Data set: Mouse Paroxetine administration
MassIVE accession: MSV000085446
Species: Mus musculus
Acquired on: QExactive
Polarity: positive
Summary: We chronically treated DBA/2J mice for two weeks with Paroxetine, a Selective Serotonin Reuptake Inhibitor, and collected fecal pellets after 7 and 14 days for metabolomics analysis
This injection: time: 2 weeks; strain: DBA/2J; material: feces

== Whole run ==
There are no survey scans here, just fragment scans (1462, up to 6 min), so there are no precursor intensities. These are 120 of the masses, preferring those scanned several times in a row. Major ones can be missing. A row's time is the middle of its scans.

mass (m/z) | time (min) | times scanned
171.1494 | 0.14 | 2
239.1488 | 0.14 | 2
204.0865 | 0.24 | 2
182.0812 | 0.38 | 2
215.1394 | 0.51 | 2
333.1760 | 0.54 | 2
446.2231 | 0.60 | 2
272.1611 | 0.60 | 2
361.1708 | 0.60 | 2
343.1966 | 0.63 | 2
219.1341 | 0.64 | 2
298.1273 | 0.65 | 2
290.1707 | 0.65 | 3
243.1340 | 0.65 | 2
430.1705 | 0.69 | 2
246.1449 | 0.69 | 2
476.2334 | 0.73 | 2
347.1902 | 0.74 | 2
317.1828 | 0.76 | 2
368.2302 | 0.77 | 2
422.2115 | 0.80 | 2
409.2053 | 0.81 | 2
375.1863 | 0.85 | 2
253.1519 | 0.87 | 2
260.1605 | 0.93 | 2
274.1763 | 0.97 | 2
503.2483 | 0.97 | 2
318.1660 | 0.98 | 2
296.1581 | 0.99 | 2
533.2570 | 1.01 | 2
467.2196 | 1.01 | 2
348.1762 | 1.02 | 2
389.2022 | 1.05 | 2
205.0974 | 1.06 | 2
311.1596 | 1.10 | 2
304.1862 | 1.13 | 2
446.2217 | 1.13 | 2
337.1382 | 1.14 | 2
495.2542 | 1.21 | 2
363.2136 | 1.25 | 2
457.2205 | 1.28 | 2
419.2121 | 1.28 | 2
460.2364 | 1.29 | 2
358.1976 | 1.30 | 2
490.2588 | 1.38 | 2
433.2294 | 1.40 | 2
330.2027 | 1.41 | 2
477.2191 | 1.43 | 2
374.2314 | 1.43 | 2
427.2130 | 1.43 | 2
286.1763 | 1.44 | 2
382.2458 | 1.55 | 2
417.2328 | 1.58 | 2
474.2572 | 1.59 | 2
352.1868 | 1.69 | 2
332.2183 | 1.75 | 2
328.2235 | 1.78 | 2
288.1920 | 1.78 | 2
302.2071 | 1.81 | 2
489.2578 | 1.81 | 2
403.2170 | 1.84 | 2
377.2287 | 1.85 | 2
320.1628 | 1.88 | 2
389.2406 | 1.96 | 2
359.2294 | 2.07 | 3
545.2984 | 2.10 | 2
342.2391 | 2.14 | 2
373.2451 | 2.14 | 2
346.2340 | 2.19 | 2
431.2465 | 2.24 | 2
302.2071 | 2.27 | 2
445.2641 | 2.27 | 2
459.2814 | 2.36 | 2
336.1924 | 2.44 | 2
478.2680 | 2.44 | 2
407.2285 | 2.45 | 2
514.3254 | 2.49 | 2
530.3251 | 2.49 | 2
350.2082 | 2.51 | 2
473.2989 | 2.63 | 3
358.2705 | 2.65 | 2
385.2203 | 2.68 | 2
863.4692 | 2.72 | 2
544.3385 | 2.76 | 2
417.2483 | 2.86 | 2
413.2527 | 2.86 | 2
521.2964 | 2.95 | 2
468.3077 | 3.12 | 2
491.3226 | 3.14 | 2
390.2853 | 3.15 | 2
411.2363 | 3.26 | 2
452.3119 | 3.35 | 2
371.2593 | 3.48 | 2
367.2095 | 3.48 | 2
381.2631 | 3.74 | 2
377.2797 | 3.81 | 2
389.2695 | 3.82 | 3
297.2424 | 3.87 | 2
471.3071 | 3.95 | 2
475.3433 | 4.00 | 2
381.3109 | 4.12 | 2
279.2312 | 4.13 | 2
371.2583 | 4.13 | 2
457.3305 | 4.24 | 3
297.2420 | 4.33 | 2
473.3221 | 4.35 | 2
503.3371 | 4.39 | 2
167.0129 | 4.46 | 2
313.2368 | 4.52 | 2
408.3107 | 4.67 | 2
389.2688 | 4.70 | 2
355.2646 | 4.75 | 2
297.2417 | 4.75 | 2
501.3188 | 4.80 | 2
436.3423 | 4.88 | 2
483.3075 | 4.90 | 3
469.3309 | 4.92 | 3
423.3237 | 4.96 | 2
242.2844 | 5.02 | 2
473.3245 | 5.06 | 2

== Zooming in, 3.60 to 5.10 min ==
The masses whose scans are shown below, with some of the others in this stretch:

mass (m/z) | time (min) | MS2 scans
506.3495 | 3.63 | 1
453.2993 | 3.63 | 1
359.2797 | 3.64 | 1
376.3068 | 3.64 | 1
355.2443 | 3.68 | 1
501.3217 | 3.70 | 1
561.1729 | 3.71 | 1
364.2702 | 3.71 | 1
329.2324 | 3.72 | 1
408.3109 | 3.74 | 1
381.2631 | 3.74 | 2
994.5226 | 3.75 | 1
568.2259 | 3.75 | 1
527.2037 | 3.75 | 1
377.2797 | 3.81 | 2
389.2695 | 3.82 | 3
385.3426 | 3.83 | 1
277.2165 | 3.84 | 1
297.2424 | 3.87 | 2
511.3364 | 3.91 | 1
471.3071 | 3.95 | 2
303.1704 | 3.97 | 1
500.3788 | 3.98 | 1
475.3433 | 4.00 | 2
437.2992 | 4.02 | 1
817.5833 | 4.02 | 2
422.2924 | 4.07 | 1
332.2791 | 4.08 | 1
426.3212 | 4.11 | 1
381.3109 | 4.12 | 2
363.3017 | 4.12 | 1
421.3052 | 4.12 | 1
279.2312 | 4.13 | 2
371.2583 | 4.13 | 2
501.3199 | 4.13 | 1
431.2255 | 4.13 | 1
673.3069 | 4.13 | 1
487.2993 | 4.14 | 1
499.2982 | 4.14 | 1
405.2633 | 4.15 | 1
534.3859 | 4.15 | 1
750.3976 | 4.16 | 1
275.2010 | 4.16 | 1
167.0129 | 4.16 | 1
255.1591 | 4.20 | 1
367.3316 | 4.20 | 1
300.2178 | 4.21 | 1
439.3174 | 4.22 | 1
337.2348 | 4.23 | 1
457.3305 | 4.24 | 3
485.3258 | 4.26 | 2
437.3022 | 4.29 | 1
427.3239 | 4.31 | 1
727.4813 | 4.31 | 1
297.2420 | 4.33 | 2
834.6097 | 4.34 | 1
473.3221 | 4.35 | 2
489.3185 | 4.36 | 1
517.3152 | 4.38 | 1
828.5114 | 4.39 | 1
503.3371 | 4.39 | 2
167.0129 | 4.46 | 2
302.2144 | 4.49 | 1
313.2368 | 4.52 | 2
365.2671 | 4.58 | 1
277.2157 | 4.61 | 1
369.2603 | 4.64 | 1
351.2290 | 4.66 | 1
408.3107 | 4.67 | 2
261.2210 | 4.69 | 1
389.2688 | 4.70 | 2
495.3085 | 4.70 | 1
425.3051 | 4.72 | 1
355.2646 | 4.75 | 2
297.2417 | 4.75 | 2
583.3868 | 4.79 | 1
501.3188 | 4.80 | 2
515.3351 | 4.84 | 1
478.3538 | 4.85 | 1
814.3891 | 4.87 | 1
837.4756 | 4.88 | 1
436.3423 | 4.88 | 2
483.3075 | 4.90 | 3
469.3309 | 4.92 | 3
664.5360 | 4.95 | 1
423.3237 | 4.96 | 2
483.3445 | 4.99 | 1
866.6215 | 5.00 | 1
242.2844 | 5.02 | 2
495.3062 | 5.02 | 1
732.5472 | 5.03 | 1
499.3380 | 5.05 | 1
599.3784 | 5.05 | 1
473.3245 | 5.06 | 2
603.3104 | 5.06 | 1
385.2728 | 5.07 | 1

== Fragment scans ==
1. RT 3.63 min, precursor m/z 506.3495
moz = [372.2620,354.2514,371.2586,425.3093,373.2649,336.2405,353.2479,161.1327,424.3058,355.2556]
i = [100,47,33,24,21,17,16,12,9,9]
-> Ion formula probably C29H48NO6+. This scan alone may not settle the call. Much of the strong signal is not assigned to this ion.

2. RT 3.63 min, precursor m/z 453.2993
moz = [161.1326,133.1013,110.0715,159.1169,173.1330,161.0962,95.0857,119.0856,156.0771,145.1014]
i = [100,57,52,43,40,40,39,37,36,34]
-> Fragments with one fitting formula: 173.1330 C13H17+, 161.1326 C12H17+, 159.1169 C12H15+, 145.1014 C11H13+, 133.1013 C10H13+, 119.0856 C9H11+, 95.0857 C7H11+. No formula scored well. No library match.

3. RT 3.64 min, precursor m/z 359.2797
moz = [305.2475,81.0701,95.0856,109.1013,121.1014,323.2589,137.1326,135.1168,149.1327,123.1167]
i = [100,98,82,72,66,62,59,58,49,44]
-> Mass differences fit 2 H2O to 323.2589, 3 H2O to 305.2475. Fragments with one fitting formula: 149.1327 C11H17+, 137.1326 C10H17+, 135.1168 C10H15+, 123.1167 C9H15+, 121.1014 C9H13+, 109.1013 C8H13+, 95.0856 C7H11+, 81.0701 C6H9+. No formula scored well. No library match.

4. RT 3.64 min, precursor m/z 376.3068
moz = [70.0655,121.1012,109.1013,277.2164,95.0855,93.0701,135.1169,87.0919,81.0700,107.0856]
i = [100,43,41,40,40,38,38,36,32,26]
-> Ion formula probably C20H42NO5+. This ion alone may not settle the call. Estimated probability 0.73.
Assigned peaks: 81.0700 C6H9+; 93.0701 C7H9+; 95.0855 C7H11+; 107.0856 C8H11+; 109.1013 C8H13+; 121.1012 C9H13+; 135.1169 C10H15+; 277.2164 C18H29O2+

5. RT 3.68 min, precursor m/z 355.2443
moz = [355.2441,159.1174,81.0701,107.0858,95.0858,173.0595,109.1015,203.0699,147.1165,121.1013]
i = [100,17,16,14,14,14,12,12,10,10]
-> Fragments with one fitting formula: 159.1174 C12H15+, 147.1165 C11H15+, 121.1013 C9H13+, 109.1015 C8H13+, 107.0858 C8H11+, 95.0858 C7H11+, 81.0701 C6H9+. No formula scored well. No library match.

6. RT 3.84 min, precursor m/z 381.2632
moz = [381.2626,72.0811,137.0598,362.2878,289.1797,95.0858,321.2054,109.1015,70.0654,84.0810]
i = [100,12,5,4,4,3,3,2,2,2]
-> Fragments with one fitting formula: 109.1015 C8H13+, 95.0858 C7H11+, 84.0810 C5H10N+, 72.0811 C4H10N+, 70.0654 C4H8N+. Often a marker: 84.0810 (lysine or pipecolate immonium), 70.0654 (proline immonium); isomers are possible. No formula scored well. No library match.

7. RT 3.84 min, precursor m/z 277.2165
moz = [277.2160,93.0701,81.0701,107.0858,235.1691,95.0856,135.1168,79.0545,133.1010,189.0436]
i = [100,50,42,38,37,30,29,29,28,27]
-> Mass differences fit C3H6 to 235.1691. Fragments with one fitting formula: 135.1168 C10H15+, 133.1010 C10H13+, 107.0858 C8H11+, 95.0856 C7H11+, 93.0701 C7H9+, 81.0701 C6H9+, 79.0545 C6H7+. No formula scored well. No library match.

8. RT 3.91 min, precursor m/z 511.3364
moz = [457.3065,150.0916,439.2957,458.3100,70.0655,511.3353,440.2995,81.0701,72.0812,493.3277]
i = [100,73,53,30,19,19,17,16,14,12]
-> Likely formula C27H46N2O7 ([M+H]+, ion C27H47N2O7+). This scan alone may not settle the call. Estimated probability 0.72.
Assigned peaks: 70.0655 C4H8N+; 72.0812 C4H10N+; 81.0701 C6H9+; 150.0916 C9H12NO+; 439.2957 C27H39N2O3+; 457.3065 C27H41N2O4+ (loss of 3 H2O); 493.3277 C27H45N2O6+ (loss of H2O); 511.3353 C27H47N2O7+ (precursor)

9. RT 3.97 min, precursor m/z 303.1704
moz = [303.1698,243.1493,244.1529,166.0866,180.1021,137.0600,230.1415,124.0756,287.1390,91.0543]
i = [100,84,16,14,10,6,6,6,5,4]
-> Tentatively CCC1=C(C)C(=O)NC1=Cc1[nH]c(C)c(CCC(=O)O)c1C or a related isomer (C17H22N2O3, [M+H]+). Estimated probability 0.51. Likely class: Tetrapyrroles and derivatives.
Assigned peaks: 91.0543 C7H7+; 124.0756 C7H10NO+; 137.0600 C8H9O2+; 166.0866 C9H12NO2+; 180.1021 C10H14NO2+; 243.1493 C15H19N2O+ (loss of C2H4O2); 287.1390 C16H19N2O3+ (loss of CH4); 303.1698 C17H23N2O3+ (precursor)
Possible structures for C17H22N2O3 [M+H]+ (probability): CCC1=C(C)C(=O)NC1=Cc1[nH]c(C)c(CCC(=O)O)c1C (0.29); CCC1=C(CC)C(=Cc2[nH]cc(CCC(=O)O)c2C)NC1=O (0.05); CCC1=C(C)C(=O)NC1=Cc1cc(C)c(CCCC(=O)O)[nH]1 (0.04); none of these (0.62)

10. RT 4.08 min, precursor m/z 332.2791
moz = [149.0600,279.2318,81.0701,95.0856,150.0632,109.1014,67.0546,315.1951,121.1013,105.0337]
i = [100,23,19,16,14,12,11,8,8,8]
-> Likely formula C18H34O4 ([M+NH4]+, ion C18H38NO4+).

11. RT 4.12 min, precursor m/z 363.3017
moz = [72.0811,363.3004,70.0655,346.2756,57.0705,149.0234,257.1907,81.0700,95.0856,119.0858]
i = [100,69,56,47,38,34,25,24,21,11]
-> Ion formula probably C22H39N2O2+. Estimated probability 0.76.
Assigned peaks: 57.0705 C4H9+; 70.0655 C4H8N+; 72.0811 C4H10N+; 81.0700 C6H9+; 95.0856 C7H11+; 119.0858 C9H11+; 346.2756 C22H36NO2+ (loss of NH3); 363.3004 C22H39N2O2+ (precursor)

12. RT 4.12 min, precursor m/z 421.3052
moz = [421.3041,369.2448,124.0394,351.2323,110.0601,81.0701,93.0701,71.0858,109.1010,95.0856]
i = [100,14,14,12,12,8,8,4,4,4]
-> Fragments with one fitting formula: 109.1010 C8H13+, 95.0856 C7H11+, 93.0701 C7H9+, 81.0701 C6H9+, 71.0858 C5H11+. No formula scored well. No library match.

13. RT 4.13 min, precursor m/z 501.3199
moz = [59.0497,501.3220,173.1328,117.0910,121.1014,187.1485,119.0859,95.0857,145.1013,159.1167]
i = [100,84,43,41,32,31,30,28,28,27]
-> Composition C30H45O6+; not identified further. Estimated probability 1.00.
Assigned peaks: 59.0497 C3H7O+; 95.0857 C7H11+; 117.0910 C6H13O2+; 119.0859 C9H11+; 121.1014 C9H13+; 145.1013 C11H13+; 159.1167 C12H15+; 173.1328 C13H17+; 187.1485 C14H19+; 501.3220 C30H45O6+ (precursor)

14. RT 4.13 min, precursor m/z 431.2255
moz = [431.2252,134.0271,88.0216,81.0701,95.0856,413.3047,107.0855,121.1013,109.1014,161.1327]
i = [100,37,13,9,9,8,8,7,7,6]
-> Fragments with one fitting formula: 161.1327 C12H17+, 121.1013 C9H13+, 109.1014 C8H13+, 107.0855 C8H11+, 95.0856 C7H11+, 81.0701 C6H9+. No formula scored well. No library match.

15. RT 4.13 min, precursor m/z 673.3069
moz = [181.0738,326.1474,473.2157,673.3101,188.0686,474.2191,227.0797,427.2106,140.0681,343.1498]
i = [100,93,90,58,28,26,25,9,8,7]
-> Likely formula C37H42N6O5 ([M+Na]+, ion C37H42N6NaO5+). Estimated probability 0.86.
Assigned peaks: 140.0681 C5H11NNaO2+; 181.0738 C10H10N2Na+; 188.0686 C9H11NNaO2+; 227.0797 C11H12N2NaO2+; 473.2157 C25H30N4NaO4+; 673.3101 C37H42N6NaO5+ (precursor)

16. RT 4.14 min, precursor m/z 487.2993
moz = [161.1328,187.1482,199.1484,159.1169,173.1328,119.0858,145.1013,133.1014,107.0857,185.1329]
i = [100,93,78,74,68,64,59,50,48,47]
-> Fragments with one fitting formula: 173.1328 C13H17+, 161.1328 C12H17+, 159.1169 C12H15+, 145.1013 C11H13+, 133.1014 C10H13+, 119.0858 C9H11+, 107.0857 C8H11+. Tentative formulas, best first: C28H43N2O3S+ 0.22. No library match.

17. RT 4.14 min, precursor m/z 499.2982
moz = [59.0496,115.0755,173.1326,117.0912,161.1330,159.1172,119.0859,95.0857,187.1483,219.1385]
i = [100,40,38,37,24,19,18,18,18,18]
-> Fragments with one fitting formula: 173.1326 C13H17+, 161.1330 C12H17+, 159.1172 C12H15+, 119.0859 C9H11+, 95.0857 C7H11+, 59.0496 C3H7O+. Tentative formulas, best first: C29H43N2O3S+ 0.10. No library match.

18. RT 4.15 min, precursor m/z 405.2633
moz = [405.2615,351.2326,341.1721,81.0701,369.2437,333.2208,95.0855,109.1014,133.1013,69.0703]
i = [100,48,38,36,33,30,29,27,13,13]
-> Mass differences fit 2 H2O to 369.2437, 3 H2O to 351.2326. Fragments with one fitting formula: 133.1013 C10H13+, 109.1014 C8H13+, 95.0855 C7H11+, 81.0701 C6H9+, 69.0703 C5H9+. No formula scored well. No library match.

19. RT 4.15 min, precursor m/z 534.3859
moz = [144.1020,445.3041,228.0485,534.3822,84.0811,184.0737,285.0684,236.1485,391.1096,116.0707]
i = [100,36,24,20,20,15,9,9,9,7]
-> Fragments with one fitting formula: 116.0707 C5H10NO2+, 84.0811 C5H10N+. Often a marker: 84.0811 (lysine or pipecolate immonium); isomers are possible. No formula scored well. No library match.

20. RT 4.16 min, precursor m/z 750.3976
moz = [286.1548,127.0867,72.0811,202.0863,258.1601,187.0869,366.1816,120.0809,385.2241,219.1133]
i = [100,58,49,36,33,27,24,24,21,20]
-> Composition C42H52N7O6+; not identified further. Estimated probability 0.98.
Assigned peaks: 72.0811 C4H10N+; 127.0867 C6H11N2O+; 187.0869 C11H11N2O+; 202.0863 C12H12NO2+; 219.1133 C12H15N2O2+; 258.1601 C15H20N3O+; 286.1548 C16H20N3O2+; 366.1816 C21H24N3O3+; 385.2241 C21H29N4O3+

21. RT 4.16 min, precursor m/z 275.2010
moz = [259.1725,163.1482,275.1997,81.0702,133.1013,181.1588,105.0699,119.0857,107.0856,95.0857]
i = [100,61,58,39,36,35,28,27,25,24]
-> Composition C18H27O2+; not identified further. Estimated probability 1.00.
Assigned peaks: 81.0702 C6H9+; 95.0857 C7H11+; 105.0699 C8H9+; 107.0856 C8H11+; 119.0857 C9H11+; 133.1013 C10H13+; 163.1482 C12H19+; 181.1588 C12H21O+ (loss of C6H6O); 275.1997 C18H27O2+ (precursor)

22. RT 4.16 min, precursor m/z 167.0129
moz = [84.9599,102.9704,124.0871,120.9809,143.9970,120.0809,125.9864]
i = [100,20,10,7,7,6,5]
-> Likely calcium adduct ion: CaC5H7N2O2+. Estimated probability 0.86.

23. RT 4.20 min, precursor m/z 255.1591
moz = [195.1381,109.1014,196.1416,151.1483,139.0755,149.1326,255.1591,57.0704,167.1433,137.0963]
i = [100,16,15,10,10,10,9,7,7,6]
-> Likely formula C14H22O4 ([M+H]+, ion C14H23O4+). Estimated probability 0.90.
Assigned peaks: 57.0704 C4H9+; 109.1014 C8H13+; 137.0963 C9H13O+; 139.0755 C8H11O2+; 149.1326 C11H17+; 151.1483 C11H19+; 167.1433 C11H19O+ (loss of C3H4O3); 195.1381 C12H19O2+ (loss of C2H4O2); 255.1591 C14H23O4+ (precursor)

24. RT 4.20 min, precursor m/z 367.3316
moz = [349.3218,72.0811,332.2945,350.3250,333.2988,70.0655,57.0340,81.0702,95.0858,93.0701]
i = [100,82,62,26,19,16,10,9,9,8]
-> Composition C22H43N2O2+; not identified further. Estimated probability 0.99.
Assigned peaks: 57.0340 C3H5O+; 70.0655 C4H8N+; 72.0811 C4H10N+; 81.0702 C6H9+; 93.0701 C7H9+; 95.0858 C7H11+; 332.2945 C22H38NO+ (loss of H2O + NH3); 349.3218 C22H41N2O+ (loss of H2O)

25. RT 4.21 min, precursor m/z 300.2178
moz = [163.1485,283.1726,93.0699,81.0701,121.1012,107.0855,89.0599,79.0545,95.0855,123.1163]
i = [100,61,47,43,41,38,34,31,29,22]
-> Likely formula C16H26O4 ([M+NH4]+, ion C16H30NO4+). Estimated probability 0.99.
Assigned peaks: 79.0545 C6H7+; 81.0701 C6H9+; 93.0699 C7H9+; 95.0855 C7H11+; 107.0855 C8H11+; 121.1012 C9H13+; 123.1163 C9H15+; 163.1485 C12H19+

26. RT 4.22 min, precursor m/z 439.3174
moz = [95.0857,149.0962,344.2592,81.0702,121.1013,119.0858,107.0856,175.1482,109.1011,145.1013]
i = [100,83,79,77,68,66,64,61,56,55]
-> Composition C24H43N2O5+; not identified further. This ion alone may not settle the call. Estimated probability 0.90.
Assigned peaks: 81.0702 C6H9+; 95.0857 C7H11+; 107.0856 C8H11+; 109.1011 C8H13+; 119.0858 C9H11+; 121.1013 C9H13+; 145.1013 C11H13+; 149.0962 C10H13O+; 175.1482 C13H19+; 344.2592 C22H34NO2+

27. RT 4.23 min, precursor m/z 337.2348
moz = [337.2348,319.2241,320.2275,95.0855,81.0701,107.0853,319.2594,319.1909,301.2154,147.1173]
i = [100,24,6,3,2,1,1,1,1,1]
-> Likely formula C18H34O4 ([M+Na]+, ion C18H34NaO4+). Estimated probability 0.94.
Assigned peaks: 81.0701 C6H9+; 95.0855 C7H11+; 107.0853 C8H11+; 319.2241 C18H32NaO3+ (loss of H2O); 337.2348 C18H34NaO4+ (precursor)

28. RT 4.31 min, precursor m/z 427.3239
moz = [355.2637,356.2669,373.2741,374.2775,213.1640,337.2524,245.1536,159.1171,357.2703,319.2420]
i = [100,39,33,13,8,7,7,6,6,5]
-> [M+NH4]+ of C24H40O5; probably cholic acid, CC(CCC(=O)O)C1CCC2C3C(O)CC4CC(O)CCC4(C)C3CC(O)C12C or a near isomer. The selected precursor is its M+1 isotope peak. Estimated probability 0.72.

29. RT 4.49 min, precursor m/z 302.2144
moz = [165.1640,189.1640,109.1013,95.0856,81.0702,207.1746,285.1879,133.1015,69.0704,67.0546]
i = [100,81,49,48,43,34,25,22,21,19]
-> Ion formula probably C16H32NO2S+. Estimated probability 0.81.
Assigned peaks: 67.0546 C5H7+; 69.0704 C5H9+; 81.0702 C6H9+; 95.0856 C7H11+; 109.1013 C8H13+; 133.1015 C10H13+; 165.1640 C12H21+; 189.1640 C14H21+; 207.1746 C14H23O+; 285.1879 C16H29O2S+ (loss of NH3)

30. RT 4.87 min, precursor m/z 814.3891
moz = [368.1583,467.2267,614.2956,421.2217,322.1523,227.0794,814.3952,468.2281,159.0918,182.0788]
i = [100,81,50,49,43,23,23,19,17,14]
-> Likely formula C44H53N7O7 ([M+Na]+, ion C44H53N7NaO7+). Estimated probability 0.83.
Assigned peaks: 159.0918 C10H11N2+; 227.0794 C11H12N2NaO2+; 814.3952 C44H53N7NaO7+ (precursor)

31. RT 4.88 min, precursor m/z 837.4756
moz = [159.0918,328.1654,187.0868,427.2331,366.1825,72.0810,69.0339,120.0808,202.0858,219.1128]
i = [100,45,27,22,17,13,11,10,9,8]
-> Fragments with one fitting formula: 159.0918 C10H11N2+, 72.0810 C4H10N+, 69.0339 C4H5O+. Often a marker: 159.0918 (tryptophan immonium); isomers are possible. No formula scored well. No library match.

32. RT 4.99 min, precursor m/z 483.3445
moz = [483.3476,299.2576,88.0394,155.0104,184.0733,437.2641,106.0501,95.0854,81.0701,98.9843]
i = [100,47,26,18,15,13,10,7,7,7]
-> Fragments with one fitting formula: 106.0501 C3H8NO3+, 95.0854 C7H11+, 88.0394 C3H6NO2+, 81.0701 C6H9+. No formula scored well. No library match.

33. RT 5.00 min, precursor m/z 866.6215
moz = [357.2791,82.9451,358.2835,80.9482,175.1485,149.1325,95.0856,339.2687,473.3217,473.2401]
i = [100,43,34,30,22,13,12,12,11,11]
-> Fragments with one fitting formula: 149.1325 C11H17+, 95.0856 C7H11+. No formula scored well. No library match.

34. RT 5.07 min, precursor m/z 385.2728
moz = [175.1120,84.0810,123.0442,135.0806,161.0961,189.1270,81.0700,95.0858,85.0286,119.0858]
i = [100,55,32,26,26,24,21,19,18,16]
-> Fragments with one fitting formula: 119.0858 C9H11+, 95.0858 C7H11+, 85.0286 C4H5O2+, 84.0810 C5H10N+, 81.0700 C6H9+. Often a marker: 84.0810 (lysine or pipecolate immonium); isomers are possible. No formula scored well. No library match.

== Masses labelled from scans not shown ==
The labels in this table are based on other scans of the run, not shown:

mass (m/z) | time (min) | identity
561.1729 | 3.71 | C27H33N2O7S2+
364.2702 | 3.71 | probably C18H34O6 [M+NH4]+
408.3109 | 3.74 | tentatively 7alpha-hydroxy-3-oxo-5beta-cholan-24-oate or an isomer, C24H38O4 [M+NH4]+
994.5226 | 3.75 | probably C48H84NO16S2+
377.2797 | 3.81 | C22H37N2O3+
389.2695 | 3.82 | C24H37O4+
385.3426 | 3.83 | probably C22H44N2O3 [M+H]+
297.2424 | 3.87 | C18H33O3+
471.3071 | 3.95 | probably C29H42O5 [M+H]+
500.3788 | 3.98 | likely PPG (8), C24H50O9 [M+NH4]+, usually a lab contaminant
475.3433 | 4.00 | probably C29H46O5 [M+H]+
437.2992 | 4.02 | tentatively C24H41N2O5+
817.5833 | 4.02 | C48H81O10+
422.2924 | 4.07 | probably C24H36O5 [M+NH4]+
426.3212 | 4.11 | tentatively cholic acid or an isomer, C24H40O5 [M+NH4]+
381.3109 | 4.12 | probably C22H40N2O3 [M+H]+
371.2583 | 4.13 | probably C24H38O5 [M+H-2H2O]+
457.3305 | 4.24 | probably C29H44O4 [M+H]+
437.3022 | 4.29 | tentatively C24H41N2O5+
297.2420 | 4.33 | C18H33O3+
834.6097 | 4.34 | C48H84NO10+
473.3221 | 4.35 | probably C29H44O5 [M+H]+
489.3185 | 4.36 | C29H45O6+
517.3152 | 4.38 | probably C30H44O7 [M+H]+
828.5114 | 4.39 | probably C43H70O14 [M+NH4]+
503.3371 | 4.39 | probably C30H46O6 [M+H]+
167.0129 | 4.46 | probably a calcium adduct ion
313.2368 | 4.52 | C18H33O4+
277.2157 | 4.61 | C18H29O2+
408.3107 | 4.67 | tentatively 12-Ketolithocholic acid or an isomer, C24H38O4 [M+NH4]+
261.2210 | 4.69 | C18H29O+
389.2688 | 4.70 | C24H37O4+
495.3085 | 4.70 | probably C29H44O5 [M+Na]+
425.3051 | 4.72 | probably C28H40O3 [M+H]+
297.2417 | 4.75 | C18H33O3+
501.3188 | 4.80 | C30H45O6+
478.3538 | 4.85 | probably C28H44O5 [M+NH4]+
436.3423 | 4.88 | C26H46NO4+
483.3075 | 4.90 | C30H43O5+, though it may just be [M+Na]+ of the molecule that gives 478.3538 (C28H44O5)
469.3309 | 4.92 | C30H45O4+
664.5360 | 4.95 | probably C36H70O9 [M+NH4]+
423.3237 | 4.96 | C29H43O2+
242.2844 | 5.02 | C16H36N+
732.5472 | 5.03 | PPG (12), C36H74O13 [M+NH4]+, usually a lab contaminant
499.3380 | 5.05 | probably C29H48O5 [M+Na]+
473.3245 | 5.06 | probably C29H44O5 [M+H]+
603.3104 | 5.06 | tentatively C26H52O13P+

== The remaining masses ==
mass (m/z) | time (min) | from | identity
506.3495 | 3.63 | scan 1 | tentatively C29H48NO6+ (the spectrum may be mixed)
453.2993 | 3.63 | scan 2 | unknown
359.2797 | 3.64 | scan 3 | unknown
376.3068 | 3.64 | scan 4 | tentatively C20H42NO5+
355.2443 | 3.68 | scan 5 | unknown
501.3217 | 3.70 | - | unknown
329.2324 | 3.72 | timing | probably [M+H-H2O]+ of the molecule that gives 364.2702 (C18H34O6)
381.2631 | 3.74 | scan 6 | unknown
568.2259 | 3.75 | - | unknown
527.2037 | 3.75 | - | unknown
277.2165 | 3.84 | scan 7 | unknown
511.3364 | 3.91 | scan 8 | probably C27H46N2O7 [M+H]+
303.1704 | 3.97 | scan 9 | tentatively CCC1=C(C)C(=O)NC1=Cc1[nH]c(C)c(CCC(=O)O)c1C or an isomer, C17H22N2O3 [M+H]+
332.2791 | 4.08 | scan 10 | probably C18H34O4 [M+NH4]+
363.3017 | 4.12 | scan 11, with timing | probably [M+H-H2O]+ of the molecule that gives 381.3109 (C22H40N2O3)
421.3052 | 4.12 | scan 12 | unknown
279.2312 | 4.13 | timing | probably [M+H-2H2O]+ of the molecule that gives 332.2791 (C18H34O4)
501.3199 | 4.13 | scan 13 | C30H45O6+
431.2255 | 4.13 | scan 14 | unknown
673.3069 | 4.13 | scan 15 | probably C37H42N6O5 [M+Na]+
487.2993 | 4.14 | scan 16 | unknown
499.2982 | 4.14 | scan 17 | unknown
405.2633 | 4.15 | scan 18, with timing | probably [M+H]+ of the molecule that gives 422.2924 (C24H36O5)
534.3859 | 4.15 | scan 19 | unknown
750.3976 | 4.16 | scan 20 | C42H52N7O6+
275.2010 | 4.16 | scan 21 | C18H27O2+
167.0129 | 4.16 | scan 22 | probably a calcium adduct ion
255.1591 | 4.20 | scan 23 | probably C14H22O4 [M+H]+
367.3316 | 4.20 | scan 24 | C22H43N2O2+
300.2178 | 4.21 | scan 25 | probably C16H26O4 [M+NH4]+
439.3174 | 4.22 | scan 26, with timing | probably C24H43N2O5+, though it may just be [M+H-H2O]+ of the molecule that gives 457.3305 (C29H44O4)
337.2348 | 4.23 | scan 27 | probably C18H34O4 [M+Na]+
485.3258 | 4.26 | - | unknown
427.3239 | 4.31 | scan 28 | perhaps an isotope peak of C24H44NO5+
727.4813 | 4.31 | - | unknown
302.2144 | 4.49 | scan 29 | tentatively C16H32NO2S+
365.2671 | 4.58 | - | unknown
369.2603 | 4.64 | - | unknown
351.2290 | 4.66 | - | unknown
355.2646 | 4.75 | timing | probably [M+H-2H2O]+ of the molecule that gives 408.3107 (tentatively 12-Ketolithocholic acid or an isomer)
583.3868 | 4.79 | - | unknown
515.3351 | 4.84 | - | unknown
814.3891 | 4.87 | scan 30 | probably C44H53N7O7 [M+Na]+
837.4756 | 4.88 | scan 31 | unknown
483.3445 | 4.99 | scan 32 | unknown
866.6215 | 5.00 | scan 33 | unknown
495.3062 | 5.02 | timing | probably [M+Na]+ of the molecule that gives 473.3245 (C29H44O5)
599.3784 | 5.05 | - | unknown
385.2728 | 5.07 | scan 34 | unknown

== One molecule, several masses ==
- At 3.71 min, 2 masses probably come from one molecule, C18H34O6: 364.2702 [M+NH4]+ and 329.2324 [M+H-H2O]+.
- At 4.07 min, 2 masses probably come from one molecule, C24H36O5: 422.2924 [M+NH4]+ and 405.2633 [M+H]+.
- At 4.08 min, 2 masses probably come from one molecule, C18H34O4: 332.2791 [M+NH4]+ and 279.2312 [M+H-2H2O]+.
- At 4.12 min, 2 masses probably come from one molecule, C22H40N2O3: 381.3109 [M+H]+ and 363.3017 [M+H-H2O]+.
- At 4.67 min, 2 masses probably come from one molecule, tentatively 12-Ketolithocholic acid or an isomer (C24H38O4): 408.3107 [M+NH4]+ and 355.2646 [M+H-2H2O]+.
- At 5.06 min, 2 masses probably come from one molecule, C29H44O5: 473.3245 [M+H]+ and 495.3062 [M+Na]+.